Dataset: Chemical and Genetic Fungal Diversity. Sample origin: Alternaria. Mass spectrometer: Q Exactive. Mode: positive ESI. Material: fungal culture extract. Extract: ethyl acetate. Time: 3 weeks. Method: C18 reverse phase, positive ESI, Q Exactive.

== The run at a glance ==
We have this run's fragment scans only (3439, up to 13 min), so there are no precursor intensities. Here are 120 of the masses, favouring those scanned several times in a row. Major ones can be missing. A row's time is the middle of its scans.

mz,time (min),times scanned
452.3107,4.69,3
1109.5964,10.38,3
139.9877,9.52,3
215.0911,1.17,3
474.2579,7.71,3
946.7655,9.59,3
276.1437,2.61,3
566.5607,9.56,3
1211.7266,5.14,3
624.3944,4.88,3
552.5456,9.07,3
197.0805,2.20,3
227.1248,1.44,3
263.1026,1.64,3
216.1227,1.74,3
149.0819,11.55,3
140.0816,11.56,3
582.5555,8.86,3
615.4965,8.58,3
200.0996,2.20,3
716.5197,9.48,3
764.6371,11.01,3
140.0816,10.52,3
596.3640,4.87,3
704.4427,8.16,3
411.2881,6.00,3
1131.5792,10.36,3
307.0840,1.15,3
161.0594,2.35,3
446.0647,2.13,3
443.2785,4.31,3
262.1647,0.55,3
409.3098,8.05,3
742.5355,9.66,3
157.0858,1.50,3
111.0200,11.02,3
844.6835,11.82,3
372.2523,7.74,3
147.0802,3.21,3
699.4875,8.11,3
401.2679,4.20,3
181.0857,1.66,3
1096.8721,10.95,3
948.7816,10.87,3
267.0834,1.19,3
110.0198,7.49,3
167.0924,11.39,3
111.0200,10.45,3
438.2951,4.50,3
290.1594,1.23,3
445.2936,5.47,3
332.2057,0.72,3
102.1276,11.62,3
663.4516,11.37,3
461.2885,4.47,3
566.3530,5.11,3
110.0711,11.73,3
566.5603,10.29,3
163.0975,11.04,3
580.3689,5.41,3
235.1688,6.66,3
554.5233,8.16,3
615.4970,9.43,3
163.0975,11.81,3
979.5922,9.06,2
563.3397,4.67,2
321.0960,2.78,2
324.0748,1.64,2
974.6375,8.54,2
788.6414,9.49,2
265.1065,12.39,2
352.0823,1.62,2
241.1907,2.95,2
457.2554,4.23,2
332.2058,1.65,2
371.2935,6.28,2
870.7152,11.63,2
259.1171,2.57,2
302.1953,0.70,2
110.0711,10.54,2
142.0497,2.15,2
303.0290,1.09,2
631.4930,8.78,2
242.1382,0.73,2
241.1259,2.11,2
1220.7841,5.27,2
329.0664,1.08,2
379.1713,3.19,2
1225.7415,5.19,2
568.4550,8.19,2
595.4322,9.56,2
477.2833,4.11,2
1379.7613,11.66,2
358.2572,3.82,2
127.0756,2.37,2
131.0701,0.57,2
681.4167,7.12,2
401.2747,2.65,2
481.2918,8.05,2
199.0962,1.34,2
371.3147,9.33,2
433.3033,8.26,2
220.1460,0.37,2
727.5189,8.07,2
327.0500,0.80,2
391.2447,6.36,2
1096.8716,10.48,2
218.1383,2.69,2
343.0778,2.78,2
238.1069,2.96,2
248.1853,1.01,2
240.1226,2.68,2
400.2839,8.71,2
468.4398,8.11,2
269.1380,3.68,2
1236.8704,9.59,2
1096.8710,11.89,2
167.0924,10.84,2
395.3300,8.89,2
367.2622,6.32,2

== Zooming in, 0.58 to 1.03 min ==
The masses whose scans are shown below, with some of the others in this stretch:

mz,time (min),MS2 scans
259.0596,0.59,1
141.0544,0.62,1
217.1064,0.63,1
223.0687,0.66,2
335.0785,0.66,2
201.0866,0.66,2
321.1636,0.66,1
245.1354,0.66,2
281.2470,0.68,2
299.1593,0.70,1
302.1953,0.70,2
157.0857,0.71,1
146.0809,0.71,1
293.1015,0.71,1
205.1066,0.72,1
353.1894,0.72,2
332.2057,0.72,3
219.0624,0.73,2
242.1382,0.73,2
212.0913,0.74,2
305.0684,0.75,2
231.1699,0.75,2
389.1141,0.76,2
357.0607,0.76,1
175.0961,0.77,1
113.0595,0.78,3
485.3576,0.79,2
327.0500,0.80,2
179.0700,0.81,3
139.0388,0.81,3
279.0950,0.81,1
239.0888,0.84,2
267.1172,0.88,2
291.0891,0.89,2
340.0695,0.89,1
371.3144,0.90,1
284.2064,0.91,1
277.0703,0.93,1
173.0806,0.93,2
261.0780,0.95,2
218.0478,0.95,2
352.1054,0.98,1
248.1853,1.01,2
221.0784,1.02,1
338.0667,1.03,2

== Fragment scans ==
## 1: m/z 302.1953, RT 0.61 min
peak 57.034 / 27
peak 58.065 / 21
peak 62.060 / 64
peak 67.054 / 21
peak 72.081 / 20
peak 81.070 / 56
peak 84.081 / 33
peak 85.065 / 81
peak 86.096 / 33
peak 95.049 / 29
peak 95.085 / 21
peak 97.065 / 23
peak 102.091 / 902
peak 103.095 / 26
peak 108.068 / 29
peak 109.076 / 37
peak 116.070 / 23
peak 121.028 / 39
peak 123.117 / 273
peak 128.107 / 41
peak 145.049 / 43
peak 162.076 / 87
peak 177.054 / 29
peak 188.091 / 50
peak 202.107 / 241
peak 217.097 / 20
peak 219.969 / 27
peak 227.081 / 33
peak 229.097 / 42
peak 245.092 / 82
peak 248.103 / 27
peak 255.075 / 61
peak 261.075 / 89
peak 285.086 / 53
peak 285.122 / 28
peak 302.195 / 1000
Likely formula C15H27NO5 ([M+H]+, ion C15H28NO5+).
Fragment ions:
62.060 = C2H8NO+
81.070 = C6H9+
85.065 = C5H9O+
102.091 = C5H12NO+
121.028 = C7H5O2+
123.117 = C9H15+ (C6H13NO5 lost)
128.107 = C7H14NO+ (C8H14O4 lost)
145.049 = C6H9O4+ (C9H19NO lost)
162.076 = C6H12NO4+ (C9H16O lost)
188.091 = C8H14NO4+ (C7H14O lost)
202.107 = C9H16NO4+ (C6H12O lost)
302.195 = precursor

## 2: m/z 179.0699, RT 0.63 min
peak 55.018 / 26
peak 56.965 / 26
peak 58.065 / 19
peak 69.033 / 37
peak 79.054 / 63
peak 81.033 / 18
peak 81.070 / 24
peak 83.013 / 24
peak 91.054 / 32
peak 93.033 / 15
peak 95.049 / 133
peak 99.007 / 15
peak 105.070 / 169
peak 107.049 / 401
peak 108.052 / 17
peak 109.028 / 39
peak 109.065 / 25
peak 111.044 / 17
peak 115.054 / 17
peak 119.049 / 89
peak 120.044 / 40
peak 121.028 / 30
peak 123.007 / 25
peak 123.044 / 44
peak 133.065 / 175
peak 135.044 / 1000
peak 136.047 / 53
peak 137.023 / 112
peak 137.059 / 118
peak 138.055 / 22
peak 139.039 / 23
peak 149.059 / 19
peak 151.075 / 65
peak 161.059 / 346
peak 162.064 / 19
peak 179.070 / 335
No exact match. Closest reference: Caffeic acid, O=C(O)C=Cc1ccc(O)c(O)c1 ([M+H-H2O]+ 163.0390), shifted by +16.0313 (+CH4). (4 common, 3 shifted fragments) Ion formula C10H11O3+. The scaffold is a hypothesis.
Fragment ions:
79.054 = C6H7+ (C4H4O3 lost)
95.049 = C6H7O+ (C4H4O2 lost)
105.070 = C8H9+ (C2H2O3 lost)
107.049 = C7H7O+ (C3H4O2 lost)
133.065 = C9H9O+ (CH2O2 lost)
135.044 = C8H7O2+ (C2H4O lost)
151.075 = C9H11O2+ (CO lost)
161.059 = C10H9O2+ (H2O lost)
179.070 = precursor

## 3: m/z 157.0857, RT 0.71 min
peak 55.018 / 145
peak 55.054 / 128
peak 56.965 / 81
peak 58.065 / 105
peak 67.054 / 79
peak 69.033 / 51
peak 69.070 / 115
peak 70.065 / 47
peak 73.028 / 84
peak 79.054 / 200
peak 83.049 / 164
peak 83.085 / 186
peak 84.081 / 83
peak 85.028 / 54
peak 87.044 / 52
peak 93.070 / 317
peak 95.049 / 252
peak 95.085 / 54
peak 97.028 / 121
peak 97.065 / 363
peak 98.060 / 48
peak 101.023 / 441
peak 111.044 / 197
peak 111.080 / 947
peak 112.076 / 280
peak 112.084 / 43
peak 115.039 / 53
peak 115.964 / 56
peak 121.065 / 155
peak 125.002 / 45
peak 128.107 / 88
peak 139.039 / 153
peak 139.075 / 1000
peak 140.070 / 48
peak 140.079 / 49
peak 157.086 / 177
Composition C8H13O3+; not identified further.
Fragment ions:
55.018 = C3H3O+ (C5H10O2 lost)
55.054 = C4H7+ (C4H6O3 lost)
67.054 = C5H7+ (C3H6O3 lost)
69.033 = C4H5O+ (C4H8O2 lost)
69.070 = C5H9+ (C3H4O3 lost)
73.028 = C3H5O2+ (C5H8O lost)
79.054 = C6H7+ (C2H6O3 lost)
83.049 = C5H7O+ (C3H6O2 lost)
83.085 = C6H11+ (C2H2O3 lost)
85.028 = C4H5O2+ (C4H8O lost)
87.044 = C4H7O2+ (C4H6O lost)
93.070 = C7H9+ (CH2O2 + H2O lost)
95.049 = C6H7O+ (C2H6O2 lost)
95.085 = C7H11+ (CH2O3 lost)
97.028 = C5H5O2+ (C3H8O lost)
97.065 = C6H9O+ (C2H4O2 lost)
101.023 = C4H5O3+ (C4H8 lost)
111.044 = C6H7O2+ (C2H6O lost)
111.080 = C7H11O+ (CH2O2 lost)
115.039 = C5H7O3+ (C3H6 lost)
121.065 = C8H9O+ (2 H2O lost)
139.075 = C8H11O2+ (H2O lost)
157.086 = precursor

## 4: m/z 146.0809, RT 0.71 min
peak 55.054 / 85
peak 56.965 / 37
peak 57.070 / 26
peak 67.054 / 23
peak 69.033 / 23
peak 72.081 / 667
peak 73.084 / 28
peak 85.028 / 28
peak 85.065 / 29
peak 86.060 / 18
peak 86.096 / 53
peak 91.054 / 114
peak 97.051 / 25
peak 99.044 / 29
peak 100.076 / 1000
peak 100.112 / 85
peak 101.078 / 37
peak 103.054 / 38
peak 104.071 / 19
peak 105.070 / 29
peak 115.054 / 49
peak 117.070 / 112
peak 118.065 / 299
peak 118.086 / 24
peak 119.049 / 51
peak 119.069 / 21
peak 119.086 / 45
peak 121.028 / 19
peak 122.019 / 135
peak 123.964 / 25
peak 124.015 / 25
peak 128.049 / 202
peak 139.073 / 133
Likely formula C6H11NO3 ([M+H]+, ion C6H12NO3+).
Structure candidates for C6H11NO3 [M+H]+, most likely first:
2-formamido-3-methylbutanoic acid, CC(C)C(NC=O)C(=O)O, p=0.48
other, p=0.52
Fragment ions:
55.054 = C4H7+ (C2H5NO3 lost)
72.081 = C4H10N+ (C2H2O3 lost)
100.076 = C5H10NO+ (CH2O2 lost)

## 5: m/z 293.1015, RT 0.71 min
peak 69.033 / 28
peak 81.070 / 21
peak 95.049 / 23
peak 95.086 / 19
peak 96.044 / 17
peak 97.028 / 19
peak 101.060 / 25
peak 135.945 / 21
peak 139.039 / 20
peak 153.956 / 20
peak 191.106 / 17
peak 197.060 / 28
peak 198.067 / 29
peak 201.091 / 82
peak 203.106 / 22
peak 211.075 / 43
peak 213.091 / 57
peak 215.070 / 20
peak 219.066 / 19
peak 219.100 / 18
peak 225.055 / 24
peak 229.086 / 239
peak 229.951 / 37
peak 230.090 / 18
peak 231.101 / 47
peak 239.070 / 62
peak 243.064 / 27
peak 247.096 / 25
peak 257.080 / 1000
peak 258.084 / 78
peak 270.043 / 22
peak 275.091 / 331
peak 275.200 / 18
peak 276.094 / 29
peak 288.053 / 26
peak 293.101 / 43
Tentative: Altenuene (C15H16O6, [M+H]+), COc1cc(O)c2c(c1)C1=CC(O)C(O)CC1(C)OC2=O, or a close isomer.
Fragment ions:
69.033 = C4H5O+
191.106 = C12H15O2+ (C3H2O4 lost)
197.060 = C13H9O2+
201.091 = C13H13O2+ (C2H4O4 lost)
203.106 = C13H15O2+ (C2H2O4 lost)
211.075 = C14H11O2+
213.091 = C14H13O2+ (CH4O4 lost)
215.070 = C13H11O3+ (C2H6O3 lost)
229.086 = C14H13O3+ (CH2O2 + H2O lost)
231.101 = C14H15O3+ (CH2O3 lost)
239.070 = C15H11O3+ (3 H2O lost)
257.080 = C15H13O4+ (2 H2O lost)
275.091 = C15H15O5+ (H2O lost)
293.101 = precursor

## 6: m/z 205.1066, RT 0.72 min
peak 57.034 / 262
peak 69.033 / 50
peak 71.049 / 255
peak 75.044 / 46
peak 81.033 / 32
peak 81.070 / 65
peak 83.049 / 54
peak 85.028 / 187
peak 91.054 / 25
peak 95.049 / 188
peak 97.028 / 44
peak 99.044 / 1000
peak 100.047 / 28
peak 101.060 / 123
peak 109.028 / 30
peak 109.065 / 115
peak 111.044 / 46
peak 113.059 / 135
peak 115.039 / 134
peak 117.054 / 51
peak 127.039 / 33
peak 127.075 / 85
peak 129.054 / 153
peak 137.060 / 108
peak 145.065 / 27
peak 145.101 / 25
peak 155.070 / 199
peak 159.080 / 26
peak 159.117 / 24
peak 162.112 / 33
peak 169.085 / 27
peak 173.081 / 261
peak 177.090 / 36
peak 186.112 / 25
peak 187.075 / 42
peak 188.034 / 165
Composition C9H17O5+; not identified further.
Fragment ions:
57.034 = C3H5O+ (C6H12O4 lost)
69.033 = C4H5O+ (C5H12O4 lost)
71.049 = C4H7O+ (C5H10O4 lost)
75.044 = C3H7O2+ (C6H10O3 lost)
81.070 = C6H9+ (C3H8O5 lost)
83.049 = C5H7O+ (C4H10O4 lost)
85.028 = C4H5O2+ (C5H12O3 lost)
95.049 = C6H7O+
97.028 = C5H5O2+
99.044 = C5H7O2+ (C4H10O3 lost)
101.060 = C5H9O2+ (C4H8O3 lost)
109.065 = C7H9O+
111.044 = C6H7O2+
113.059 = C6H9O2+ (C3H8O3 lost)
115.039 = C5H7O3+ (C4H10O2 lost)
117.054 = C5H9O3+ (C4H8O2 lost)
127.075 = C7H11O2+ (C2H6O3 lost)
129.054 = C6H9O3+ (C3H8O2 lost)
137.060 = C8H9O2+
155.070 = C8H11O3+
173.081 = C8H13O4+ (CH4O lost)

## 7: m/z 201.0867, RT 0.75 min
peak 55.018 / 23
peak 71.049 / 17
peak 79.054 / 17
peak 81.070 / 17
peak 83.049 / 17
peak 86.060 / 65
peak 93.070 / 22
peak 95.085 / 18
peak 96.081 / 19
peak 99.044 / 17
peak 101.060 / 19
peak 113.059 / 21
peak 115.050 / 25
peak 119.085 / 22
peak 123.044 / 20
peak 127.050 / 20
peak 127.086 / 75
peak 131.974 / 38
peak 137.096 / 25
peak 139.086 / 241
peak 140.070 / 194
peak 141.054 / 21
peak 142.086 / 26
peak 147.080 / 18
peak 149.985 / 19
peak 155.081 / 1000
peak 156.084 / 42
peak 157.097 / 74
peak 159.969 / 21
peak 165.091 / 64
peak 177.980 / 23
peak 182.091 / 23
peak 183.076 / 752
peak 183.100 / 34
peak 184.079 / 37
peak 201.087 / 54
Likely formula C8H12N2O4 ([M+H]+, ion C8H13N2O4+).
Fragment ions:
86.060 = C4H8NO+ (C4H5NO3 lost)
127.086 = C6H11N2O+ (C2H2O3 lost)
139.086 = C7H11N2O+ (CH2O3 lost)
140.070 = C7H10NO2+ (CH3NO2 lost)
155.081 = C7H11N2O2+ (CH2O2 lost)
157.097 = C7H13N2O2+ (CO2 lost)
183.076 = C8H11N2O3+ (H2O lost)
201.087 = precursor

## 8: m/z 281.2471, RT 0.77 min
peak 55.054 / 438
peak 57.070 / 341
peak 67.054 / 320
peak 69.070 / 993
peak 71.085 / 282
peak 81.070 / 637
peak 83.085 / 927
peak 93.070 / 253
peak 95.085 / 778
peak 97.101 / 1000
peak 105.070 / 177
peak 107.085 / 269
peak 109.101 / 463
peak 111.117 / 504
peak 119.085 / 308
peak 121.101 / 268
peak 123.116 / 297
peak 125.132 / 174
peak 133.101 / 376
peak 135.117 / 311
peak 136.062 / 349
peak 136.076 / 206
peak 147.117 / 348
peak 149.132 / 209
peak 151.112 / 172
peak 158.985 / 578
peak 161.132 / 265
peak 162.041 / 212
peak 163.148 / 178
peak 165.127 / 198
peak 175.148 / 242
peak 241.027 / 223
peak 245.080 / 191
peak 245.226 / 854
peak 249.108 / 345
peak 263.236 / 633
Composition C18H33O2+; not identified further.
Fragment ions:
55.054 = C4H7+
57.070 = C4H9+
67.054 = C5H7+
69.070 = C5H9+
71.085 = C5H11+
81.070 = C6H9+
83.085 = C6H11+ (C12H22O2 lost)
93.070 = C7H9+ (C11H24O2 lost)
95.085 = C7H11+ (C11H22O2 lost)
97.101 = C7H13+ (C11H20O2 lost)
105.070 = C8H9+
107.085 = C8H11+ (C10H22O2 lost)
109.101 = C8H13+ (C10H20O2 lost)
111.117 = C8H15+ (C10H18O2 lost)
119.085 = C9H11+
121.101 = C9H13+ (C9H20O2 lost)
123.116 = C9H15+ (C9H18O2 lost)
125.132 = C9H17+ (C9H16O2 lost)
133.101 = C10H13+
135.117 = C10H15+ (C8H18O2 lost)
147.117 = C11H15+
149.132 = C11H17+ (C7H16O2 lost)
151.112 = C10H15O+ (C8H18O lost)
163.148 = C12H19+ (C6H14O2 lost)
165.127 = C11H17O+ (C7H16O lost)
245.226 = C18H29+ (2 H2O lost)
263.236 = C18H31O+ (H2O lost)

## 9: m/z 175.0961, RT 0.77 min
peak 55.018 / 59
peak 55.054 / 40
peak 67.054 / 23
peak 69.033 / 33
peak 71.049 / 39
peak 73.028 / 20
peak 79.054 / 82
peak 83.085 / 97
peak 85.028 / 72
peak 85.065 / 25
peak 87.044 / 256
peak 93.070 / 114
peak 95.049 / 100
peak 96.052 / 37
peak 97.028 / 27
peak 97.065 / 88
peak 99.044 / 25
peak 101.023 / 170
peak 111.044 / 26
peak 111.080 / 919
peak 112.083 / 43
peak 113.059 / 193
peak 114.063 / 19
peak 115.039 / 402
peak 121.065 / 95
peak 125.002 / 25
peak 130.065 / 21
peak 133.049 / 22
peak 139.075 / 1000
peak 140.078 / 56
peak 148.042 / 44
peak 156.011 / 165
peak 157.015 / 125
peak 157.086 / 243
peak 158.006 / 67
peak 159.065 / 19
Likely formula C8H14O4 ([M+H]+, ion C8H15O4+).
Fragment ions:
55.018 = C3H3O+ (C5H12O3 lost)
79.054 = C6H7+
83.085 = C6H11+ (C2H4O4 lost)
85.028 = C4H5O2+ (C4H10O2 lost)
87.044 = C4H7O2+ (C4H8O2 lost)
93.070 = C7H9+
95.049 = C6H7O+
97.065 = C6H9O+ (C2H6O3 lost)
101.023 = C4H5O3+ (C4H10O lost)
111.080 = C7H11O+ (CH2O2 + H2O lost)
113.059 = C6H9O2+ (C2H6O2 lost)
115.039 = C5H7O3+ (C3H8O lost)
121.065 = C8H9O+ (3 H2O lost)
139.075 = C8H11O2+ (2 H2O lost)
157.086 = C8H13O3+ (H2O lost)

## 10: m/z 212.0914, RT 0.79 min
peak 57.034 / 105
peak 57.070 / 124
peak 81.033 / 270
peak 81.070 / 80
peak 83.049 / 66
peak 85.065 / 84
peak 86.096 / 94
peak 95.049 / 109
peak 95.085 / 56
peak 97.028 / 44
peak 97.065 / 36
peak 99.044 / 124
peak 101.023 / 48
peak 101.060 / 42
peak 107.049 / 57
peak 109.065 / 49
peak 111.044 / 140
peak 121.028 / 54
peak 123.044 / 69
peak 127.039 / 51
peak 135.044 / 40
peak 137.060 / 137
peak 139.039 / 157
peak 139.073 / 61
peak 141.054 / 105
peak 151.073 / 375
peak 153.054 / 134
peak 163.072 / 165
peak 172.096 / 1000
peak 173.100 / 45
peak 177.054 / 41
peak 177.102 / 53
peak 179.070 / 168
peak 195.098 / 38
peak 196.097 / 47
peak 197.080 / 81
Composition C10H14NO4+; not identified further.
Fragment ions:
57.034 = C3H5O+ (C7H9NO3 lost)
57.070 = C4H9+ (C6H5NO4 lost)
81.033 = C5H5O+ (C5H9NO3 lost)
81.070 = C6H9+ (C4H5NO4 lost)
83.049 = C5H7O+ (C5H7NO3 lost)
85.065 = C5H9O+ (C5H5NO3 lost)
95.049 = C6H7O+ (C4H7NO3 lost)
95.085 = C7H11+ (C3H3NO4 lost)
97.028 = C5H5O2+ (C5H9NO2 lost)
99.044 = C5H7O2+ (C5H7NO2 lost)
101.023 = C4H5O3+ (C6H9NO lost)
101.060 = C5H9O2+ (C5H5NO2 lost)
107.049 = C7H7O+ (C3H7NO3 lost)
109.065 = C7H9O+ (C3H5NO3 lost)
111.044 = C6H7O2+ (C4H7NO2 lost)
121.028 = C7H5O2+ (C3H9NO2 lost)
123.044 = C7H7O2+ (C3H7NO2 lost)
127.039 = C6H7O3+ (C4H7NO lost)
137.060 = C8H9O2+ (C2H5NO2 lost)
139.039 = C7H7O3+ (C3H7NO lost)
141.054 = C7H9O3+ (C3H5NO lost)
153.054 = C8H9O3+ (C2H5NO lost)
177.054 = C10H9O3+ (H2O + NH3 lost)

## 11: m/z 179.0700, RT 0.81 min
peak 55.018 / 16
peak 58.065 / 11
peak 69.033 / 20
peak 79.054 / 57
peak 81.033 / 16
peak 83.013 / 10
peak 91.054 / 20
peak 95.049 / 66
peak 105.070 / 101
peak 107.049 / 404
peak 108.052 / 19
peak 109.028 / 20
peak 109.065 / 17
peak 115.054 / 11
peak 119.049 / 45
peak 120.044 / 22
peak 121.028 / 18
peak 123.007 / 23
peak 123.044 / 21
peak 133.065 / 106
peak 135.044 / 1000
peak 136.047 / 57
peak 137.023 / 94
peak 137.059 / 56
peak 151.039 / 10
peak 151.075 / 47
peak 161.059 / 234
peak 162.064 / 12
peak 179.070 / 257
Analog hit: Vanylglycol | COc1cc(C(O)CO)ccc1O | [M+H-H2O]+ | delta +12.0000 | +C. 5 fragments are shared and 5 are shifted. That gives C10H11O3+. The link is tentative.
Fragment ions:
79.054 = C6H7+ (C4H4O3 lost)
91.054 = C7H7+ (C3H4O3 lost)
95.049 = C6H7O+ (C4H4O2 lost)
107.049 = C7H7O+ (C3H4O2 lost)
119.049 = C8H7O+ (C2H4O2 lost)
123.044 = C7H7O2+ (C3H4O lost)
133.065 = C9H9O+ (CH2O2 lost)
135.044 = C8H7O2+ (C2H4O lost)
137.059 = C8H9O2+ (C2H2O lost)
161.059 = C10H9O2+ (H2O lost)
179.070 = precursor

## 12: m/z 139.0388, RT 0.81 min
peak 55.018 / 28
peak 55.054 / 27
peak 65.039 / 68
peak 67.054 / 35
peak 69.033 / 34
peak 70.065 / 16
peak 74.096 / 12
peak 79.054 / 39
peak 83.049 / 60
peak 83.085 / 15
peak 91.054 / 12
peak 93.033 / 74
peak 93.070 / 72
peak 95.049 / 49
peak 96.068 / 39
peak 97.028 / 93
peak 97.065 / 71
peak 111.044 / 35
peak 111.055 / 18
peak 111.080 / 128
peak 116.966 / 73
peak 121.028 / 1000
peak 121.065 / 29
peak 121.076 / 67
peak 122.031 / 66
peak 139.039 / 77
Composition C7H7O3+; not identified further. May be an in-source fragment.
Fragment ions:
65.039 = C5H5+ (C2H2O3 lost)
83.049 = C5H7O+ (C2O2 lost)
93.033 = C6H5O+ (CH2O2 lost)
95.049 = C6H7O+ (CO2 lost)
97.028 = C5H5O2+ (C2H2O lost)
121.028 = C7H5O2+ (H2O lost)
139.039 = precursor

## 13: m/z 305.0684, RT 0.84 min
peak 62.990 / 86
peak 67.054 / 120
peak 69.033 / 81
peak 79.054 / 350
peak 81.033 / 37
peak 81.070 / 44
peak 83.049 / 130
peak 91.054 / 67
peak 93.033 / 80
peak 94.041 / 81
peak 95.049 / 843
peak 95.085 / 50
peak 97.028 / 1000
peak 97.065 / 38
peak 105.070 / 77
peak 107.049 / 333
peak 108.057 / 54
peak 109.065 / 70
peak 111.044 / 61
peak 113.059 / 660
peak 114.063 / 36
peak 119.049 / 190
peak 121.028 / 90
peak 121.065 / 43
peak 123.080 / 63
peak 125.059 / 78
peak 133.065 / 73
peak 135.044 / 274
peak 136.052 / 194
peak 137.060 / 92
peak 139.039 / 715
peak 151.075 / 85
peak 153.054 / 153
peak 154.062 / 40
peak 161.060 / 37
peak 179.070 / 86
Likely formula C12H16O7S ([M+H]+, ion C12H17O7S+). Another ion of the same compound would help confirm this.
Fragment ions:
62.990 = CH3OS+
67.054 = C5H7+
69.033 = C4H5O+
79.054 = C6H7+
81.070 = C6H9+
83.049 = C5H7O+
91.054 = C7H7+
93.033 = C6H5O+
95.049 = C6H7O+
95.085 = C7H11+
97.028 = C5H5O2+
105.070 = C8H9+ (C4H8O7S lost)
107.049 = C7H7O+ (C5H10O6S lost)
109.065 = C7H9O+ (C5H8O6S lost)
111.044 = C6H7O2+ (C6H10O5S lost)
113.059 = C6H9O2+ (C6H8O5S lost)
119.049 = C8H7O+ (C4H10O6S lost)
121.028 = C7H5O2+ (C5H12O5S lost)
121.065 = C8H9O+ (C4H8O6S lost)
123.080 = C8H11O+ (C4H6O6S lost)
125.059 = C7H9O2+ (C5H8O5S lost)
133.065 = C9H9O+ (C3H8O6S lost)
135.044 = C8H7O2+ (C4H10O5S lost)
136.052 = C8H8O2+•
137.060 = C8H9O2+ (C4H8O5S lost)
139.039 = C7H7O3+ (C5H10O4S lost)
151.075 = C9H11O2+ (C3H6O5S lost)
153.054 = C8H9O3+ (C4H8O4S lost)
179.070 = C10H11O3+ (C2H6O4S lost)

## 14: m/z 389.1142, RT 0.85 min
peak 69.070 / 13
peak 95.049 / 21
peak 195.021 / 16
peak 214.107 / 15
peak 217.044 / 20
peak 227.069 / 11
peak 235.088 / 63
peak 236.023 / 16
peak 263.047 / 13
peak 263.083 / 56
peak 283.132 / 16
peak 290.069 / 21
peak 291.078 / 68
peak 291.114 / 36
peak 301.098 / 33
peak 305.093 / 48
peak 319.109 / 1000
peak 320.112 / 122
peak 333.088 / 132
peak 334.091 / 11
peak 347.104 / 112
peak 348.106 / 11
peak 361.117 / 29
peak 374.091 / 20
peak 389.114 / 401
Reads as metal adduct ion.

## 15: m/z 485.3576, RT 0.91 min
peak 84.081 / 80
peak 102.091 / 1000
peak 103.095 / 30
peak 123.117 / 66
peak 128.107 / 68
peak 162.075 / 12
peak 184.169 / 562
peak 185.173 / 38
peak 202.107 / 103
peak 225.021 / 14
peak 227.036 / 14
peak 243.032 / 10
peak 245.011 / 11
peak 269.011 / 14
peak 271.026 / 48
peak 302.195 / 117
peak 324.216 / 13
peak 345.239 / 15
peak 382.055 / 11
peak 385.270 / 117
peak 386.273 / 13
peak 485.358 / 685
Likely formula C26H48N2O6 ([M+H]+, ion C26H49N2O6+).
Structure candidates for C26H48N2O6 [M+H]+, most likely first:
CC1(C)CC(OC(=O)CCC(=O)OC2CC(C)(C)N(CCO)C(C)(C)C2)CC(C)(C)N1CCO, p=0.49
CCON1C(C)(C)CC(OC(=O)CCC(=O)OC2CC(C)(C)N(OCC)C(C)(C)C2)CC1(C)C, p=0.05
other, p=0.46
Fragment ions:
84.081 = C5H10N+
102.091 = C5H12NO+
123.117 = C9H15+
128.107 = C7H14NO+
184.169 = C11H22NO+
202.107 = C9H16NO4+
302.195 = C15H28NO5+ (C11H21NO lost)
385.270 = C20H37N2O5+ (C6H12O lost)
485.358 = precursor

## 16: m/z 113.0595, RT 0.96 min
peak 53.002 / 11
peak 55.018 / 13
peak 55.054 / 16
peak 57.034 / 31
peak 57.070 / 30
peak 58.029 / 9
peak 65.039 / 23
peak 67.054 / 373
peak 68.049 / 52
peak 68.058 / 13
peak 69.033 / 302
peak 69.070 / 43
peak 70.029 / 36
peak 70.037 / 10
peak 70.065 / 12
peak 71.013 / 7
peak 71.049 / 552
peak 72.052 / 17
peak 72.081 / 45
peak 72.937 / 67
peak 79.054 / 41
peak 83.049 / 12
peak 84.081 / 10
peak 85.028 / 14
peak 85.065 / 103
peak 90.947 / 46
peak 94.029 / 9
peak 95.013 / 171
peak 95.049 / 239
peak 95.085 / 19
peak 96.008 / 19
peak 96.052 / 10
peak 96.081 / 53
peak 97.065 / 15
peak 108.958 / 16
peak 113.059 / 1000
Composition C6H9O2+; not identified further.
Fragment ions:
57.034 = C3H5O+ (C3H4O lost)
57.070 = C4H9+ (C2O2 lost)
65.039 = C5H5+ (CH4O2 lost)
67.054 = C5H7+ (CH2O2 lost)
69.033 = C4H5O+ (C2H4O lost)
69.070 = C5H9+ (CO2 lost)
71.049 = C4H7O+ (C2H2O lost)
85.065 = C5H9O+ (CO lost)
95.049 = C6H7O+ (H2O lost)
113.059 = precursor

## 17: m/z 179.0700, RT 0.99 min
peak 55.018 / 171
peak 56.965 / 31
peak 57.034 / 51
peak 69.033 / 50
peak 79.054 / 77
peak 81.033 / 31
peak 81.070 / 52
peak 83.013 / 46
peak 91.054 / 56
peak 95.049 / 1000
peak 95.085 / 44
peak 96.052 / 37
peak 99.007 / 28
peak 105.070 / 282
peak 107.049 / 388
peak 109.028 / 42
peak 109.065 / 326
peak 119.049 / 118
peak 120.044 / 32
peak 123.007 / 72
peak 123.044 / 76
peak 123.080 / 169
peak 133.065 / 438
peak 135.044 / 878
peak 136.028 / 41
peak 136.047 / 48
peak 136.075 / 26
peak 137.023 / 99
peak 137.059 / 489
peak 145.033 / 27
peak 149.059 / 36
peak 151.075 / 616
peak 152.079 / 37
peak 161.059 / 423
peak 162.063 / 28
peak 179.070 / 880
Composition C10H11O3+; not identified further.
Fragment ions:
55.018 = C3H3O+ (C7H8O2 lost)
57.034 = C3H5O+ (C7H6O2 lost)
69.033 = C4H5O+ (C6H6O2 lost)
79.054 = C6H7+ (C4H4O3 lost)
81.070 = C6H9+ (C4H2O3 lost)
83.013 = C4H3O2+ (C6H8O lost)
91.054 = C7H7+ (C3H4O3 lost)
95.049 = C6H7O+ (C4H4O2 lost)
95.085 = C7H11+ (C3O3 lost)
105.070 = C8H9+ (C2H2O3 lost)
107.049 = C7H7O+ (C3H4O2 lost)
109.028 = C6H5O2+ (C4H6O lost)
109.065 = C7H9O+ (C3H2O2 lost)
119.049 = C8H7O+ (C2H4O2 lost)
123.044 = C7H7O2+ (C3H4O lost)
123.080 = C8H11O+ (C2O2 lost)
133.065 = C9H9O+ (CH2O2 lost)
135.044 = C8H7O2+ (C2H4O lost)
137.023 = C7H5O3+ (C3H6 lost)
137.059 = C8H9O2+ (C2H2O lost)
151.075 = C9H11O2+ (CO lost)
161.059 = C10H9O2+ (H2O lost)
179.070 = precursor

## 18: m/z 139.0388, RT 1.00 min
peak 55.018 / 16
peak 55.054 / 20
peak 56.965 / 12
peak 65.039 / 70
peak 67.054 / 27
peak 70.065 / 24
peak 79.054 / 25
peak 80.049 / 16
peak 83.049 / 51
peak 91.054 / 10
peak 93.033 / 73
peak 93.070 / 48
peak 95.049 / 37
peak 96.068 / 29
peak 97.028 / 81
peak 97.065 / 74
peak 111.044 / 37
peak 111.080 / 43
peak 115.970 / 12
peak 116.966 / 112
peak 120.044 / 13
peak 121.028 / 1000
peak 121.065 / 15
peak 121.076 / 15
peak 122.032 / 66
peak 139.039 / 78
Composition C7H7O3+; not identified further.
Fragment ions:
65.039 = C5H5+ (C2H2O3 lost)
83.049 = C5H7O+ (C2O2 lost)
93.033 = C6H5O+ (CH2O2 lost)
97.028 = C5H5O2+ (C2H2O lost)
121.028 = C7H5O2+ (H2O lost)
139.039 = precursor

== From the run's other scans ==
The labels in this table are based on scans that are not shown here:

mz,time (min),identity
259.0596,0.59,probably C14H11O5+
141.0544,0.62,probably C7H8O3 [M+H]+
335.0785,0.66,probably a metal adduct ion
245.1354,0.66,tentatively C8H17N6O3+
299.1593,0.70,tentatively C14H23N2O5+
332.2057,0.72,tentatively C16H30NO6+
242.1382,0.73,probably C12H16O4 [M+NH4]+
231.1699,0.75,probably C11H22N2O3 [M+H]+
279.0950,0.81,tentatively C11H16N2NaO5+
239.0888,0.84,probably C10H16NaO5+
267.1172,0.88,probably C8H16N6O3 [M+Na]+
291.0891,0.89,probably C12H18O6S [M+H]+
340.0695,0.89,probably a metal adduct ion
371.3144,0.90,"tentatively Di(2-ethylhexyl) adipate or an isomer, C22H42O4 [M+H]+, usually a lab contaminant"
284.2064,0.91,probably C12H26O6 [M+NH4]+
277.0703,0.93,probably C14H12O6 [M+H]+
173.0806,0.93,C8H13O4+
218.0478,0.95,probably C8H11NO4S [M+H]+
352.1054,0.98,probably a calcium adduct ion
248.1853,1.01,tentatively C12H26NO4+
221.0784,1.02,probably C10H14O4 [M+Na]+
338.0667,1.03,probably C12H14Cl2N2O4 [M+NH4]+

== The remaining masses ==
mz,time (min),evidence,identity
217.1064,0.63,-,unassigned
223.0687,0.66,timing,probably [M+Na]+ of the molecule that gives 201.0866 (C8H12N2O4)
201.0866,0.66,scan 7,probably C8H12N2O4 [M+H]+
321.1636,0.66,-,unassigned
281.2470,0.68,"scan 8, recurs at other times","C18H33O2+ (perhaps background, or a peak's tail)"
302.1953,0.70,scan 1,probably C15H27NO5 [M+H]+
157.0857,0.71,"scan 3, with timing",probably [M+H-H2O]+ of the molecule that gives 175.0961 (C8H14O4)
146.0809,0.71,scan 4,probably C6H11NO3 [M+H]+
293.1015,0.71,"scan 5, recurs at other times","tentatively Altenuene or an isomer, C15H16O6 [M+H]+ (perhaps background, or a peak's tail)"
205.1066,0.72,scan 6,C9H17O5+
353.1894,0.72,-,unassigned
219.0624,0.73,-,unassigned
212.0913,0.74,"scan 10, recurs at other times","C10H14NO4+ (perhaps background, or a peak's tail)"
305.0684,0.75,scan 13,probably C12H16O7S [M+H]+
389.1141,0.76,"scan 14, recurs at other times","probably a metal adduct ion (perhaps background, or a peak's tail)"
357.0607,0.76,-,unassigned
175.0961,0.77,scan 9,probably C8H14O4 [M+H]+
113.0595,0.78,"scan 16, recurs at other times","C6H9O2+ (perhaps background, or a peak's tail)"
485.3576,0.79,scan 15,probably C26H48N2O6 [M+H]+
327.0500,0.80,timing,probably [M+Na]+ of the molecule that gives 305.0684 (C12H16O7S)
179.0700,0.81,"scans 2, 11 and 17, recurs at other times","C10H11O3+ (perhaps background, or a peak's tail)"
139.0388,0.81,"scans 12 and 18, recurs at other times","C7H7O3+ (perhaps background, or a peak's tail)"
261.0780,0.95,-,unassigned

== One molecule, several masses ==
- At 0.66 min, 2 masses probably come from one molecule, C8H12N2O4: 201.0866 [M+H]+ and 223.0687 [M+Na]+.
- At 0.75 min, 2 masses probably come from one molecule, C12H16O7S: 305.0684 [M+H]+ and 327.0500 [M+Na]+.
- At 0.77 min, 2 masses probably come from one molecule, C8H14O4: 175.0961 [M+H]+ and 157.0857 [M+H-H2O]+.